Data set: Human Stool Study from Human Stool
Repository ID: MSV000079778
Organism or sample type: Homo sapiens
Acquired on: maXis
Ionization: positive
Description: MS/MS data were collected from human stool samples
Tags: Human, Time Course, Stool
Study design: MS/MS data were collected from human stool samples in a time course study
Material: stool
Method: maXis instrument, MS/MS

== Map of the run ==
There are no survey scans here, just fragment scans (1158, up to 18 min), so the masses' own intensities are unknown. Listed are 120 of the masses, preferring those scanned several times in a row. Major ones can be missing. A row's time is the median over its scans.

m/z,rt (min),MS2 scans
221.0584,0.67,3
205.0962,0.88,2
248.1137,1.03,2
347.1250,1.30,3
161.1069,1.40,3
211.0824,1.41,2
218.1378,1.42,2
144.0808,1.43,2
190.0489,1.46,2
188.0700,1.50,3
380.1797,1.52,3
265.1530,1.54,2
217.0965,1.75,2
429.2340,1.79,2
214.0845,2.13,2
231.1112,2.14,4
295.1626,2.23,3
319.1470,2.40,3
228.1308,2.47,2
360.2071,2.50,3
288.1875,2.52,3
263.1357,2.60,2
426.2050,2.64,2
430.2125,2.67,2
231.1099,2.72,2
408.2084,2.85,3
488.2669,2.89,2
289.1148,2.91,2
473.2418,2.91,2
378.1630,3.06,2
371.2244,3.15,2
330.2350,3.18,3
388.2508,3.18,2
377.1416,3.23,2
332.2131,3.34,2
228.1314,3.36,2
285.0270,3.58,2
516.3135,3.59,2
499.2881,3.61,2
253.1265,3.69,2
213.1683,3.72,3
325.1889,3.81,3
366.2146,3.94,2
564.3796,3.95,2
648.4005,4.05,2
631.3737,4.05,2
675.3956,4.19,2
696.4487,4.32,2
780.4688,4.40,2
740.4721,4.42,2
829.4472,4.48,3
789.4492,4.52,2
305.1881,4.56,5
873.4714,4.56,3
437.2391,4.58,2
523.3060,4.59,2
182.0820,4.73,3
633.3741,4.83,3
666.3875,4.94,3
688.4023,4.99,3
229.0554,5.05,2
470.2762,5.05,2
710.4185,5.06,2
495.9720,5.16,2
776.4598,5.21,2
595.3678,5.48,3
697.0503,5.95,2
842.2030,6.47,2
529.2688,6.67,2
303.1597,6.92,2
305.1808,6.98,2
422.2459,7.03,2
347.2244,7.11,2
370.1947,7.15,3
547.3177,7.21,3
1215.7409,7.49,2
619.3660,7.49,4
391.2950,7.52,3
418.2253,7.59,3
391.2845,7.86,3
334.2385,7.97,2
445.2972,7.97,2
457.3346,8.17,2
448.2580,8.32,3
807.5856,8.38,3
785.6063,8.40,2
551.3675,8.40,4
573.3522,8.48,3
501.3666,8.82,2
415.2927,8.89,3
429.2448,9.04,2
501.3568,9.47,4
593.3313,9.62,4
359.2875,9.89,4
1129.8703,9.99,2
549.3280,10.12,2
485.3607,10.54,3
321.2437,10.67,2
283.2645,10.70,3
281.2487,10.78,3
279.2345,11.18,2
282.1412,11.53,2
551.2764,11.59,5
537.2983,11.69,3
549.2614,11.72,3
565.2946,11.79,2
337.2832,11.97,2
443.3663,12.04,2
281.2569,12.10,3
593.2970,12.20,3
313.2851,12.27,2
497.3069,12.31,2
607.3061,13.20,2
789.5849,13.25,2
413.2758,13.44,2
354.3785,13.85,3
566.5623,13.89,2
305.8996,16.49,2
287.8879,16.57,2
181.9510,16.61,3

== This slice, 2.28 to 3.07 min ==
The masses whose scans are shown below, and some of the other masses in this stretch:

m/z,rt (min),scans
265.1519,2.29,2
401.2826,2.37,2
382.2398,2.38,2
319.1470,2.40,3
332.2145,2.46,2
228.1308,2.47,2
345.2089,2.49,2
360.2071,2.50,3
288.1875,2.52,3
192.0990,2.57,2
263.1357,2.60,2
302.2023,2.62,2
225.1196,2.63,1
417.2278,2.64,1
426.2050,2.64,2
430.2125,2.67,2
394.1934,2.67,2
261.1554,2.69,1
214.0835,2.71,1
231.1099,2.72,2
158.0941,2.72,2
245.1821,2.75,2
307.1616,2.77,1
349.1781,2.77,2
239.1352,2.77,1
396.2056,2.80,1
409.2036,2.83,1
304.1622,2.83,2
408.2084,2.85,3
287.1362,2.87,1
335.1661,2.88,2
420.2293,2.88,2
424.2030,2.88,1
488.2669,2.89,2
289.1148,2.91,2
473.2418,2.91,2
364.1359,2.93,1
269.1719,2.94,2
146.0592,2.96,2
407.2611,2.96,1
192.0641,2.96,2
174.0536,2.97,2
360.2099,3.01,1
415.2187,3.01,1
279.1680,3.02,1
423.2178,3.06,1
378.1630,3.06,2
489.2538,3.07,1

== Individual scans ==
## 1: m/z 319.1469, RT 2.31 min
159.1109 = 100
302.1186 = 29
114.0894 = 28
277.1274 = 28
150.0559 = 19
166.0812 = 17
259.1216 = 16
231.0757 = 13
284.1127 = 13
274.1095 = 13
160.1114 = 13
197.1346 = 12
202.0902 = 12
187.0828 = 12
Tentative composition C14H19N6O3+. This scan alone may not settle the call.
Peak assignments: 284.1127 C14H14N5O2+ (loss of H2O + NH3); 277.1274 C13H17N4O3+ (loss of CH2N2); 259.1216 C13H15N4O2+ (loss of CH4N2O); 231.0757 C12H11N2O3+ (loss of C2H8N4); 187.0828 C6H11N4O3+ (loss of C8H8N2); 150.0559 C8H8NO2+ (loss of C6H11N5O)

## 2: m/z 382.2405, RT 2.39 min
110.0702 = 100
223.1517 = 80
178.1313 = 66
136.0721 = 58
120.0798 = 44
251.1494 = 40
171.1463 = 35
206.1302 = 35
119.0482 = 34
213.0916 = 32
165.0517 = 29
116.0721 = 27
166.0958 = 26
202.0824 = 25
Tentative composition C18H32N5O4+. This scan alone may not settle the call.
Ranked candidates for C18H31N5O4 [M+H]+: CC(C)CC(NC(=O)C(CC(C)C)NC(=O)C(N)Cc1cnc[nH]1)C(=O)O: 0.08; CCC(C)C(NC(=O)C(NC(=O)C(N)Cc1cnc[nH]1)C(C)CC)C(=O)O: 0.07; CC(C)CC(N)C(=O)NC(Cc1cnc[nH]1)C(=O)NC(CC(C)C)C(=O)O: 0.07; CCC(C)C(NC(=O)C(Cc1cnc[nH]1)NC(=O)C(N)CC(C)C)C(=O)O: 0.05; CCC(C)C(NC(=O)C(N)Cc1cnc[nH]1)C(=O)NC(CC(C)C)C(=O)O: 0.04; not listed: 0.69
Peak assignments: 251.1494 C12H19N4O2+ (loss of C6H13NO2); 202.0824 C7H12N3O4+ (loss of C11H20N2); 166.0958 C8H12N3O+; 136.0721 C3H10N3O3+; 120.0798 C8H10N+; 119.0482 C8H7O+; 116.0721 C5H10NO2+; 110.0702 C5H8N3+

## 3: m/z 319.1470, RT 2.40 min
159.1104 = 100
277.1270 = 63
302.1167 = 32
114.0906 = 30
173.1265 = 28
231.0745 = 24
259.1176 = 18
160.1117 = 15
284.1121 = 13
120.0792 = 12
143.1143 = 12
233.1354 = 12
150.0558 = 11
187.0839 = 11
Tentative composition C14H19N6O3+. This scan alone may not settle the call.
Peak assignments: 284.1121 C14H14N5O2+ (loss of H2O + NH3); 277.1270 C13H17N4O3+ (loss of CH2N2); 259.1176 C13H15N4O2+ (loss of CH4N2O); 231.0745 C12H11N2O3+ (loss of C2H8N4); 187.0839 C6H11N4O3+ (loss of C8H8N2); 150.0558 C8H8NO2+ (loss of C6H11N5O); 120.0792 C8H10N+ (loss of C6H9N5O3); 114.0906 C6H12NO+

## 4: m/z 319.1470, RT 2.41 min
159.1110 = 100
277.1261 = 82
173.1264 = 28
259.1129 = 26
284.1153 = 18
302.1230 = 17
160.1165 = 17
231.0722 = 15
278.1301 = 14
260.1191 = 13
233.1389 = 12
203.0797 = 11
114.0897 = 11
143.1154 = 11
Tentative composition C14H19N6O3+. This scan alone may not settle the call.
Peak assignments: 302.1230 C14H16N5O3+ (loss of NH3); 284.1153 C14H14N5O2+ (loss of H2O + NH3); 233.1389 C12H17N4O+ (loss of C2H2N2O2)

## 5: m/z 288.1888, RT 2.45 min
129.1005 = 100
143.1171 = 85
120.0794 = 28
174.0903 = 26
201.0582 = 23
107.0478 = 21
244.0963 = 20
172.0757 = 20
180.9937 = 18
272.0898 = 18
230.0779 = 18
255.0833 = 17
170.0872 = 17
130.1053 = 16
Tentative composition C13H26N3O4+. This scan alone may not settle the call.
Peak assignments: 174.0903 C11H12NO+; 143.1171 C7H15N2O+ (loss of C6H11NO3); 129.1005 C6H13N2O+ (loss of C7H13NO3); 120.0794 C8H10N+

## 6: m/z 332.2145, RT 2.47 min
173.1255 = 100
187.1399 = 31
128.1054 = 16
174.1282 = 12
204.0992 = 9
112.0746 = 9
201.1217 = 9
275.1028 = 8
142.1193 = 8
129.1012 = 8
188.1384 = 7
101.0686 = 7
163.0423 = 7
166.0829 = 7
The ion is C15H30N3O5+. This scan alone may not settle the call. Some main peaks are unassigned, so the spectrum may be mixed.

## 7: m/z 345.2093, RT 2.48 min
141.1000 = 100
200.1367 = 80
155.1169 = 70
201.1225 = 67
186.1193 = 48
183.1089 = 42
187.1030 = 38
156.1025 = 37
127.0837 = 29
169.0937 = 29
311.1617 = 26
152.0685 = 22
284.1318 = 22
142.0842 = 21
Ion C15H29N4O5+, likely [M+H]+ of C15H28N4O5; structure open. This scan alone may not settle the call.
Peak assignments: 201.1225 C9H17N2O3+ (loss of C6H12N2O2); 183.1089 C4H15N4O4+ (loss of C11H14O); 156.1025 C8H14NO2+ (loss of C7H15N3O3); 155.1169 C8H15N2O+ (loss of C7H14N2O4)

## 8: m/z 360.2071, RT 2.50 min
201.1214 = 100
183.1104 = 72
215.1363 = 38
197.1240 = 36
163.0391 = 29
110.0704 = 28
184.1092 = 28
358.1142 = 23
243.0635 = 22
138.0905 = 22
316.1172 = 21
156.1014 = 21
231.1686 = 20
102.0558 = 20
Fragments with one fitting formula: 102.0558 C4H8NO2+. No confident formula. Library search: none.

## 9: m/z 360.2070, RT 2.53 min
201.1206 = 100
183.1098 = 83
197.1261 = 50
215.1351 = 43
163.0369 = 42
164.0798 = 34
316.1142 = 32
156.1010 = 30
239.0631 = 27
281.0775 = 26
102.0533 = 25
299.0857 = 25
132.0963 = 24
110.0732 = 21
Fragments with one fitting formula: 102.0533 C4H8NO2+. No confident formula. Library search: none.

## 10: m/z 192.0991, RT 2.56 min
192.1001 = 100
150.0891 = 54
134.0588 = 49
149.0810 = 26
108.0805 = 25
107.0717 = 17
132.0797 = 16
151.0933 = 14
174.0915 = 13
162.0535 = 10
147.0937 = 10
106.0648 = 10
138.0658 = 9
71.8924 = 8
Mass differences fit C2H2O to 150.0891, C2H4O2 to 132.0797. No confident formula. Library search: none.

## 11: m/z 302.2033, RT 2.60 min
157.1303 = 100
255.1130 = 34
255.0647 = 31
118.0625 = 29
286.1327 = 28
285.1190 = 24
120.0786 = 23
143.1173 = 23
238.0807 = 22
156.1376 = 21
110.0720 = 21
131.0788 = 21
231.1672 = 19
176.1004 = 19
Tentative composition C14H28N3O4+. This scan alone may not settle the call. Some main peaks are unassigned, so the spectrum may be mixed.

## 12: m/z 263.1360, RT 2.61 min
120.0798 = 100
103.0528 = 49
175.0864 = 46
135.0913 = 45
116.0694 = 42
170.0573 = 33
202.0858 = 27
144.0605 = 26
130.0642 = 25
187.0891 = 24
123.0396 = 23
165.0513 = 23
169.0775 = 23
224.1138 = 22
Fragments with one fitting formula: 116.0694 C5H10NO2+. No confident formula. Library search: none.

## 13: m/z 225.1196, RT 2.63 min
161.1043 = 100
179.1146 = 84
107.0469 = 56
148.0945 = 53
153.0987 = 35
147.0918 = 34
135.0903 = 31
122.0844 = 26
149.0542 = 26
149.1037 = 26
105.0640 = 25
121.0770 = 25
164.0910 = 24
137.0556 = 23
Mass differences fit CH2O2 to 179.1146, CH2O2 + H2O to 161.1043. Fragments with one fitting formula: 105.0640 C3H9N2O2+. No confident formula. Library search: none.

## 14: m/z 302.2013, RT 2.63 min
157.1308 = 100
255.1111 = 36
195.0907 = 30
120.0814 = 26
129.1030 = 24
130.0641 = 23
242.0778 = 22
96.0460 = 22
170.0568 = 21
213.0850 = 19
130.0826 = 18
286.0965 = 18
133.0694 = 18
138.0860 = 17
Fragments with one fitting formula: 96.0460 C5H6NO+. No confident formula. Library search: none.

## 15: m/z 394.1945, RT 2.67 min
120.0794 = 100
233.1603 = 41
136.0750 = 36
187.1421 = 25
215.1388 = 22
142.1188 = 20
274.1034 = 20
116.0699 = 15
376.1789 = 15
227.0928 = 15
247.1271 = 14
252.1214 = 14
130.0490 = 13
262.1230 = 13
Ion C19H28N3O6+, likely [M+H]+ of C19H27N3O6; structure open. This scan alone may not settle the call.
Peak assignments: 274.1034 C10H16N3O6+ (loss of C9H12); 262.1230 C18H16NO+; 247.1271 C10H19N2O5+ (loss of C9H9NO); 227.0928 C11H15O5+ (loss of C8H13N3O); 215.1388 C10H19N2O3+ (loss of C9H9NO3); 187.1421 C9H19N2O2+; 136.0750 C8H10NO+; 130.0490 C5H8NO3+; 120.0794 C8H10N+; 116.0699 C5H10NO2+

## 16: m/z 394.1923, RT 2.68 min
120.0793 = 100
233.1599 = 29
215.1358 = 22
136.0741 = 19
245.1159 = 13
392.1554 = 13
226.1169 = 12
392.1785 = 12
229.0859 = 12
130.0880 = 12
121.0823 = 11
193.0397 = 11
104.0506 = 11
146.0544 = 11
Tentative composition C19H28N3O6+. This scan alone may not settle the call.
Peak assignments: 229.0859 C14H13O3+ (loss of C5H15N3O3); 226.1169 C10H16N3O3+ (loss of C9H12O3); 146.0544 C4H8N3O3+; 136.0741 C8H10NO+; 130.0880 C6H12NO2+; 120.0793 C8H10N+; 104.0506 C7H6N+

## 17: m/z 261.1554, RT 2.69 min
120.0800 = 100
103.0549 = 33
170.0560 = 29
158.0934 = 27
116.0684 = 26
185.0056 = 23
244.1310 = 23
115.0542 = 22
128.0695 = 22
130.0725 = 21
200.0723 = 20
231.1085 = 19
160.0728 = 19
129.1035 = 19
Mass differences fit NH3 to 244.1310. Candidate ion formulas, none certain: C10H21N4O4+ 0.90. If right, neutral C10H20N4O4, [M+H]+. Under C10H21N4O4+: fragment formulas: 244.1310 C10H18N3O4+, 231.1085 C8H15N4O4+, 160.0728 C5H10N3O3+, 158.0934 C6H12N3O2+, 129.1035 C6H13N2O+, 128.0695 C6H10NO2+, 120.0800 C8H10N+, 103.0549 C8H7+. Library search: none.

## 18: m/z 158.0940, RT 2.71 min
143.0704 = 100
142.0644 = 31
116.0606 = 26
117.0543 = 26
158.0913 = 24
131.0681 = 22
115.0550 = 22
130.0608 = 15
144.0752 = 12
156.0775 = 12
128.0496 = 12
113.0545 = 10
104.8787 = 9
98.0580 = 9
Fragments with one fitting formula: 117.0543 C5H9O3+. No confident formula. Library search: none.

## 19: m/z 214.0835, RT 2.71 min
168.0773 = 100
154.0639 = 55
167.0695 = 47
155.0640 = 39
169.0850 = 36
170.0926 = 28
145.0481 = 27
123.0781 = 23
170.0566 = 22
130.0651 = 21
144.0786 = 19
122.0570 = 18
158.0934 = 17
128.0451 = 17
Tentative composition C13H12NO2+. This scan alone may not settle the call. Some main peaks are unassigned, so the spectrum may be mixed.

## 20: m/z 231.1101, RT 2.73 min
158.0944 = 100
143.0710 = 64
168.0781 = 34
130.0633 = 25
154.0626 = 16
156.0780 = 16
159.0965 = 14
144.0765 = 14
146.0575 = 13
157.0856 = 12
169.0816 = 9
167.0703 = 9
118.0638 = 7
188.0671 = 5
Tentative composition C13H15N2O2+. This scan alone may not settle the call. Some main peaks are unassigned, so the spectrum may be mixed.

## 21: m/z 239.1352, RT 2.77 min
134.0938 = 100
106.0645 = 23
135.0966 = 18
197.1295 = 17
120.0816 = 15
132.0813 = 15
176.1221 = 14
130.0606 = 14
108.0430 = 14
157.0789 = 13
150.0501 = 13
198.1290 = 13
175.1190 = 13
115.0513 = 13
Mass differences fit CH2O2 + H2O to 175.1190. No confident formula. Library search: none.

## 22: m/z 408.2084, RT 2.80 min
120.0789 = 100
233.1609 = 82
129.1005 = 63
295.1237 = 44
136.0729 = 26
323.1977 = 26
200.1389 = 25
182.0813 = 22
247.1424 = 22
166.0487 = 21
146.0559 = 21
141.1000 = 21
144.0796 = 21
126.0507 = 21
Tentative composition C20H30N3O6+. This scan alone may not settle the call.
Ranked candidates for C20H29N3O6 [M+H]+: Phe-Leu-Glu, CC(C)CC(NC(=O)C(N)Cc1ccccc1)C(=O)NC(CCC(=O)O)C(=O)O: 0.14; Phe-Ile-Glu, CCC(C)C(NC(=O)C(N)Cc1ccccc1)C(=O)NC(CCC(=O)O)C(=O)O: 0.05; Phe-Glu-Leu, CC(C)CC(NC(=O)C(CCC(=O)O)NC(=O)C(N)Cc1ccccc1)C(=O)O: 0.03; not listed: 0.78
Peak assignments: 323.1977 C17H27N2O4+ (loss of C3H3NO2); 247.1424 C14H19N2O2+ (loss of C6H11NO4); 200.1389 C9H18N3O2+; 182.0813 C9H12NO3+; 166.0487 C8H8NO3+; 146.0559 C4H8N3O3+; 144.0796 C10H10N+; 129.1005 C6H13N2O+

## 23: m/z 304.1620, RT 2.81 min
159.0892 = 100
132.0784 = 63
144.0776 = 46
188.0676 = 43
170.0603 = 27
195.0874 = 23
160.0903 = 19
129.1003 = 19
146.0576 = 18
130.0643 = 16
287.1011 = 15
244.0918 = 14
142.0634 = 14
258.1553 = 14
Tentatively Val-trp, CC(C)C(N)C(=O)NC(Cc1c[nH]c2ccccc12)C(=O)O or a related isomer (C16H21N3O3, [M+H]+). This scan alone may not settle the call.
Peak assignments: 170.0603 C11H8NO+ (loss of C5H14N2O2); 146.0576 C4H8N3O3+ (loss of C12H14); 144.0776 C5H10N3O2+ (loss of C11H12O); 142.0634 C10H8N+ (loss of C6H14N2O3); 130.0643 C9H8N+ (loss of C7H14N2O3)

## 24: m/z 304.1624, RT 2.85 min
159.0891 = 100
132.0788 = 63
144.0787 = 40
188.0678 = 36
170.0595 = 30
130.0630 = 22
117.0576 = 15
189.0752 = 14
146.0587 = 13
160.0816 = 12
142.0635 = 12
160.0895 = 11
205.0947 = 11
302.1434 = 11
Tentatively Val-trp, CC(C)C(N)C(=O)NC(Cc1c[nH]c2ccccc12)C(=O)O or a related isomer (C16H21N3O3, [M+H]+). This scan alone may not settle the call.
Peak assignments: 170.0595 C11H8NO+ (loss of C5H14N2O2); 146.0587 C9H8NO+ (loss of C7H14N2O2); 142.0635 C10H8N+ (loss of C6H14N2O3)

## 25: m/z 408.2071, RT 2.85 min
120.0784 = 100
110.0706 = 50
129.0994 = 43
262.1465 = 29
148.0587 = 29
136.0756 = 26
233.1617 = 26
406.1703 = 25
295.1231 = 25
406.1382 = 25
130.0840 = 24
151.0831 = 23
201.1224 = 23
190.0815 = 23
Mass differences fit C6H10O4 to 262.1465. No confident formula. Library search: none.

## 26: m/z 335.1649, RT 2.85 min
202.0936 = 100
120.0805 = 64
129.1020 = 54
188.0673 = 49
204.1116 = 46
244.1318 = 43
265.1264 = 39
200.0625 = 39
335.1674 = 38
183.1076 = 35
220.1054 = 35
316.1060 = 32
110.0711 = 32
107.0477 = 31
No confident formula. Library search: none.

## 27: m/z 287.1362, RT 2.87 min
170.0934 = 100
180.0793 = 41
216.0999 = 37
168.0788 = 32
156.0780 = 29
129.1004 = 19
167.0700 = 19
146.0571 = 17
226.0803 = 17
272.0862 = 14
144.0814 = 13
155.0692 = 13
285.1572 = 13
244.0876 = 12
Candidate ion formulas, none certain: C11H19N4O5+ 0.11. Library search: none.

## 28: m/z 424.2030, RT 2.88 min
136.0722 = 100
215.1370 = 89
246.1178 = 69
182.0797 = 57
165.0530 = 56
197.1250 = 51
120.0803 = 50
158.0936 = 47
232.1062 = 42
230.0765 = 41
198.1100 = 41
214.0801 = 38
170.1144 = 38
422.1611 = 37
Tentative composition C20H30N3O7+. This scan alone may not settle the call.
Ranked candidates for C20H29N3O7 [M+H]+: Glu-Leu-Tyr, CC(C)CC(NC(=O)C(N)CCC(=O)O)C(=O)NC(Cc1ccc(O)cc1)C(=O)O: 0.16; Glu-Ile-Tyr, CCC(C)C(NC(=O)C(N)CCC(=O)O)C(=O)NC(Cc1ccc(O)cc1)C(=O)O: 0.06; Leu-Glu-Tyr, CC(C)CC(N)C(=O)NC(CCC(=O)O)C(=O)NC(Cc1ccc(O)cc1)C(=O)O: 0.05; not listed: 0.73
Peak assignments: 232.1062 C12H14N3O2+ (loss of C8H16O5); 230.0765 C8H12N3O5+ (loss of C12H18O2); 215.1370 C10H19N2O3+; 198.1100 C5H16N3O5+; 182.0797 C9H12NO3+; 136.0722 C3H10N3O3+; 120.0803 C8H10N+

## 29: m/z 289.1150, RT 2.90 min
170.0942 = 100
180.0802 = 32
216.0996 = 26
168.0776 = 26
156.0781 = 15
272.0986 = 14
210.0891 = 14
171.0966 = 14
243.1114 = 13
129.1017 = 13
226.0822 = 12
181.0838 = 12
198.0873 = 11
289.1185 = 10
Ion C15H17N2O4+, likely [M+H]+ of C15H16N2O4; structure open. This scan alone may not settle the call.
Ranked candidates for C15H16N2O4 [M+H]+: O=C(O)CCC1NC(C(=O)O)Cc2c1[nH]c1ccccc21: 0.39; O=C(O)CCC1(C(=O)O)NCCc2c1[nH]c1ccccc21: 0.07; not listed: 0.54
Peak assignments: 289.1185 precursor; 243.1114 C14H15N2O2+ (loss of CH2O2); 216.0996 C13H14NO2+ (loss of C2H3NO2); 180.0802 C13H10N+ (loss of C2H7NO4)

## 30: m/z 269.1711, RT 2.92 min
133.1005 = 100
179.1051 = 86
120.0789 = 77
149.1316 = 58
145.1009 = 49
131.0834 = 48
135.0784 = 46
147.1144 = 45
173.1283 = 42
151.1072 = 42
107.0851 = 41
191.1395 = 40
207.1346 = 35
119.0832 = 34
No confident formula. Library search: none.

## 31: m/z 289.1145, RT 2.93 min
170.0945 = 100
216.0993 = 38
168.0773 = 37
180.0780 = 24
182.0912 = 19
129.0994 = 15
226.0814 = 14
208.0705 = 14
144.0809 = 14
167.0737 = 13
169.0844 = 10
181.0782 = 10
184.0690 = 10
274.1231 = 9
Ion C15H17N2O4+, likely [M+H]+ of C15H16N2O4; structure open. This scan alone may not settle the call.
Ranked candidates for C15H16N2O4 [M+H]+: O=C(O)CCC1NC(C(=O)O)Cc2c1[nH]c1ccccc21: 0.39; O=C(O)CCC1(C(=O)O)NCCc2c1[nH]c1ccccc21: 0.07; not listed: 0.54
Peak assignments: 181.0782 C12H9N2+ (loss of C3H8O4); 169.0844 C9H13O3+ (loss of C6H4N2O); 144.0809 C10H10N+ (loss of C5H7NO4)

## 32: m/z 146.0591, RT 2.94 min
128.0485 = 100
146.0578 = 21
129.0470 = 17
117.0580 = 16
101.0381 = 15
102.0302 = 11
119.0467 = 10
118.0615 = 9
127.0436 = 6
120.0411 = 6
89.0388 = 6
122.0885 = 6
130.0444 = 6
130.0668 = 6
The ion is C9H8NO+. This scan alone may not settle the call.
Peak assignments: 128.0485 C9H6N+ (loss of H2O); 101.0381 C8H5+ (loss of CH3NO); 89.0388 C7H5+ (loss of C2H3NO)

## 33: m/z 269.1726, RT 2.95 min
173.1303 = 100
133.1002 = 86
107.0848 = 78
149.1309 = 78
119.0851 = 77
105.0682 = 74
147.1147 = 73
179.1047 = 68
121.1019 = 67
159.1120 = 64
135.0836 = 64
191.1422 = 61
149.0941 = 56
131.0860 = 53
Tentative composition C15H25O4+.
Peak assignments: 191.1422 C13H19O+ (loss of C2H6O3); 179.1047 C11H15O2+ (loss of C4H10O2); 149.1309 C11H17+ (loss of C4H8O4); 133.1002 C10H13+ (loss of C5H12O4); 131.0860 C10H11+; 121.1019 C9H13+ (loss of C6H12O4); 119.0851 C9H11+ (loss of C6H14O4); 107.0848 C8H11+ (loss of C7H14O4); 105.0682 C8H9+ (loss of C7H16O4)

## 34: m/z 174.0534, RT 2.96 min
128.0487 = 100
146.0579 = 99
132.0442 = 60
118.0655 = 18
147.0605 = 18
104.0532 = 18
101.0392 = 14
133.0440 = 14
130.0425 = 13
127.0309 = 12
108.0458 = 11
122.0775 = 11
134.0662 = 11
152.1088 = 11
Ion C10H8NO2+, likely [M+H]+ of C10H7NO2; structure open. This scan alone may not settle the call.
Ranked candidates: 1-Nitroso-2-naphthol, O=Nc1c(O)ccc2ccccc12 as [M+H]+: 0.07; (2-oxo-2,3-dihydro-1H-indol-3-yl)acetic acid, O=C(O)CC1C(O)=Nc2ccccc21 as [M+H-H2O]+: 0.06; 2-quinolinecarboxylic acid, O=C(O)c1ccc2ccccc2n1 as [M+H]+: 0.04; not listed: 0.83
Peak assignments: 132.0442 C8H6NO+ (loss of C2H2O); 128.0487 C9H6N+ (loss of CH2O2); 118.0655 C8H8N+ (loss of C2O2); 108.0458 C6H6NO+ (loss of C4H2O); 101.0392 C8H5+ (loss of C2H3NO2)

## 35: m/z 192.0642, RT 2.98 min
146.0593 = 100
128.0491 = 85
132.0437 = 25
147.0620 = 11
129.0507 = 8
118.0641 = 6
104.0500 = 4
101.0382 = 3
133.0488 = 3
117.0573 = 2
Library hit: (2-oxo-2,3-dihydro-1H-indol-3-yl)acetic acid; C10H9NO3; [M+H]+; O=C(O)CC1C(O)=Nc2ccccc21.
Peak assignments: 146.0593 C9H8NO+ (loss of CH2O2); 132.0437 C8H6NO+ (*C1C(O)=Nc2ccccc21); 128.0491 C9H6N+ (loss of CH2O2 + H2O); 118.0641 C8H8N+ (loss of C2H2O3); 104.0500 C7H6N+ (loss of C3H4O3); 101.0382 C8H5+ (loss of C2H5NO3)

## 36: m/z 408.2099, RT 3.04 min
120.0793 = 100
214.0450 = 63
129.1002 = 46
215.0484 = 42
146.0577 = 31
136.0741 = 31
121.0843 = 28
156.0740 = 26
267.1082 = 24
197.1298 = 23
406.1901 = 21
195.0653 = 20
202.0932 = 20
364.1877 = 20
Tentative composition C20H30N3O6+. This scan alone may not settle the call.
Ranked candidates for C20H29N3O6 [M+H]+: Phe-Leu-Glu, CC(C)CC(NC(=O)C(N)Cc1ccccc1)C(=O)NC(CCC(=O)O)C(=O)O: 0.14; Phe-Ile-Glu, CCC(C)C(NC(=O)C(N)Cc1ccccc1)C(=O)NC(CCC(=O)O)C(=O)O: 0.05; Phe-Glu-Leu, CC(C)CC(NC(=O)C(CCC(=O)O)NC(=O)C(N)Cc1ccccc1)C(=O)O: 0.03; not listed: 0.78
Peak assignments: 364.1877 C18H26N3O5+ (loss of C2H4O); 214.0450 C7H8N3O5+ (loss of C13H22O); 197.1298 C10H17N2O2+; 195.0653 C10H11O4+; 136.0741 C8H10NO+; 120.0793 C8H10N+

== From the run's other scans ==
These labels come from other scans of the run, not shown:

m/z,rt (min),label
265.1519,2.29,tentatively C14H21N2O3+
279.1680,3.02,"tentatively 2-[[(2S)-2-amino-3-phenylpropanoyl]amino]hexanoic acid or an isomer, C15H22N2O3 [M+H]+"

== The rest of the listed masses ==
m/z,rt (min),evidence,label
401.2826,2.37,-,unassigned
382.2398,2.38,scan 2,tentatively C18H32N5O4+
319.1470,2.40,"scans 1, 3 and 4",tentatively C14H19N6O3+
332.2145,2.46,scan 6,probably C15H30N3O5+ (the spectrum may be mixed)
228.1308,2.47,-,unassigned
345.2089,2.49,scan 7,probably C15H28N4O5 [M+H]+
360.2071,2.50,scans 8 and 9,unassigned
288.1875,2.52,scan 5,tentatively C13H26N3O4+
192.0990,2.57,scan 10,unassigned
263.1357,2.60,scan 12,unassigned
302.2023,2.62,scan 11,tentatively C14H28N3O4+ (the spectrum may be mixed)
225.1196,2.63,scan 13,unassigned
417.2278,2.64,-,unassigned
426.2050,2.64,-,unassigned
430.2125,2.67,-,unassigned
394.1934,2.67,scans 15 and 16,probably C19H27N3O6 [M+H]+
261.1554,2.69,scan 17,unassigned
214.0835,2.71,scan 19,tentatively C13H12NO2+ (the spectrum may be mixed)
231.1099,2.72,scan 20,tentatively C13H15N2O2+ (the spectrum may be mixed)
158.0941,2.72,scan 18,unassigned
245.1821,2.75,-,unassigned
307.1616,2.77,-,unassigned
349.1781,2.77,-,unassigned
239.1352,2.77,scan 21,unassigned
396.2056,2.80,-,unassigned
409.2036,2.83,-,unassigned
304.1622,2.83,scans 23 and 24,"tentatively Val-trp or an isomer, C16H21N3O3 [M+H]+"
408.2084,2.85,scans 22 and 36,tentatively C20H30N3O6+
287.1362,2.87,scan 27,unassigned
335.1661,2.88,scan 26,unassigned
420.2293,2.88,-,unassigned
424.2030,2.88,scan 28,tentatively C20H30N3O7+
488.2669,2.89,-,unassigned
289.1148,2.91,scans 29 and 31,probably C15H16N2O4 [M+H]+
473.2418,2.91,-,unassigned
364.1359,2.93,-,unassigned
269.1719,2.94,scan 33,tentatively C15H25O4+
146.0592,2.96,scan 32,probably C9H8NO+
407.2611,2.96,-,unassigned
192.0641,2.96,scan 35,"putatively (2-oxo-2,3-dihydro-1H-indol-3-yl)acetic acid, C10H9NO3 [M+H]+"
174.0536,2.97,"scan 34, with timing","probably [M+H-H2O]+ of the molecule that gives 192.0641 (putatively (2-oxo-2,3-dihydro-1H-indol-3-yl)acetic acid)"
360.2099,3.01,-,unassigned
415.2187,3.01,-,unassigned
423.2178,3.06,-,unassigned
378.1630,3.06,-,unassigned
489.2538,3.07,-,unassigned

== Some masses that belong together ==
- At 2.96 min, 2 masses probably come from one molecule, putatively (2-oxo-2,3-dihydro-1H-indol-3-yl)acetic acid (C10H9NO3): 192.0641 [M+H]+ and 174.0536 [M+H-H2O]+.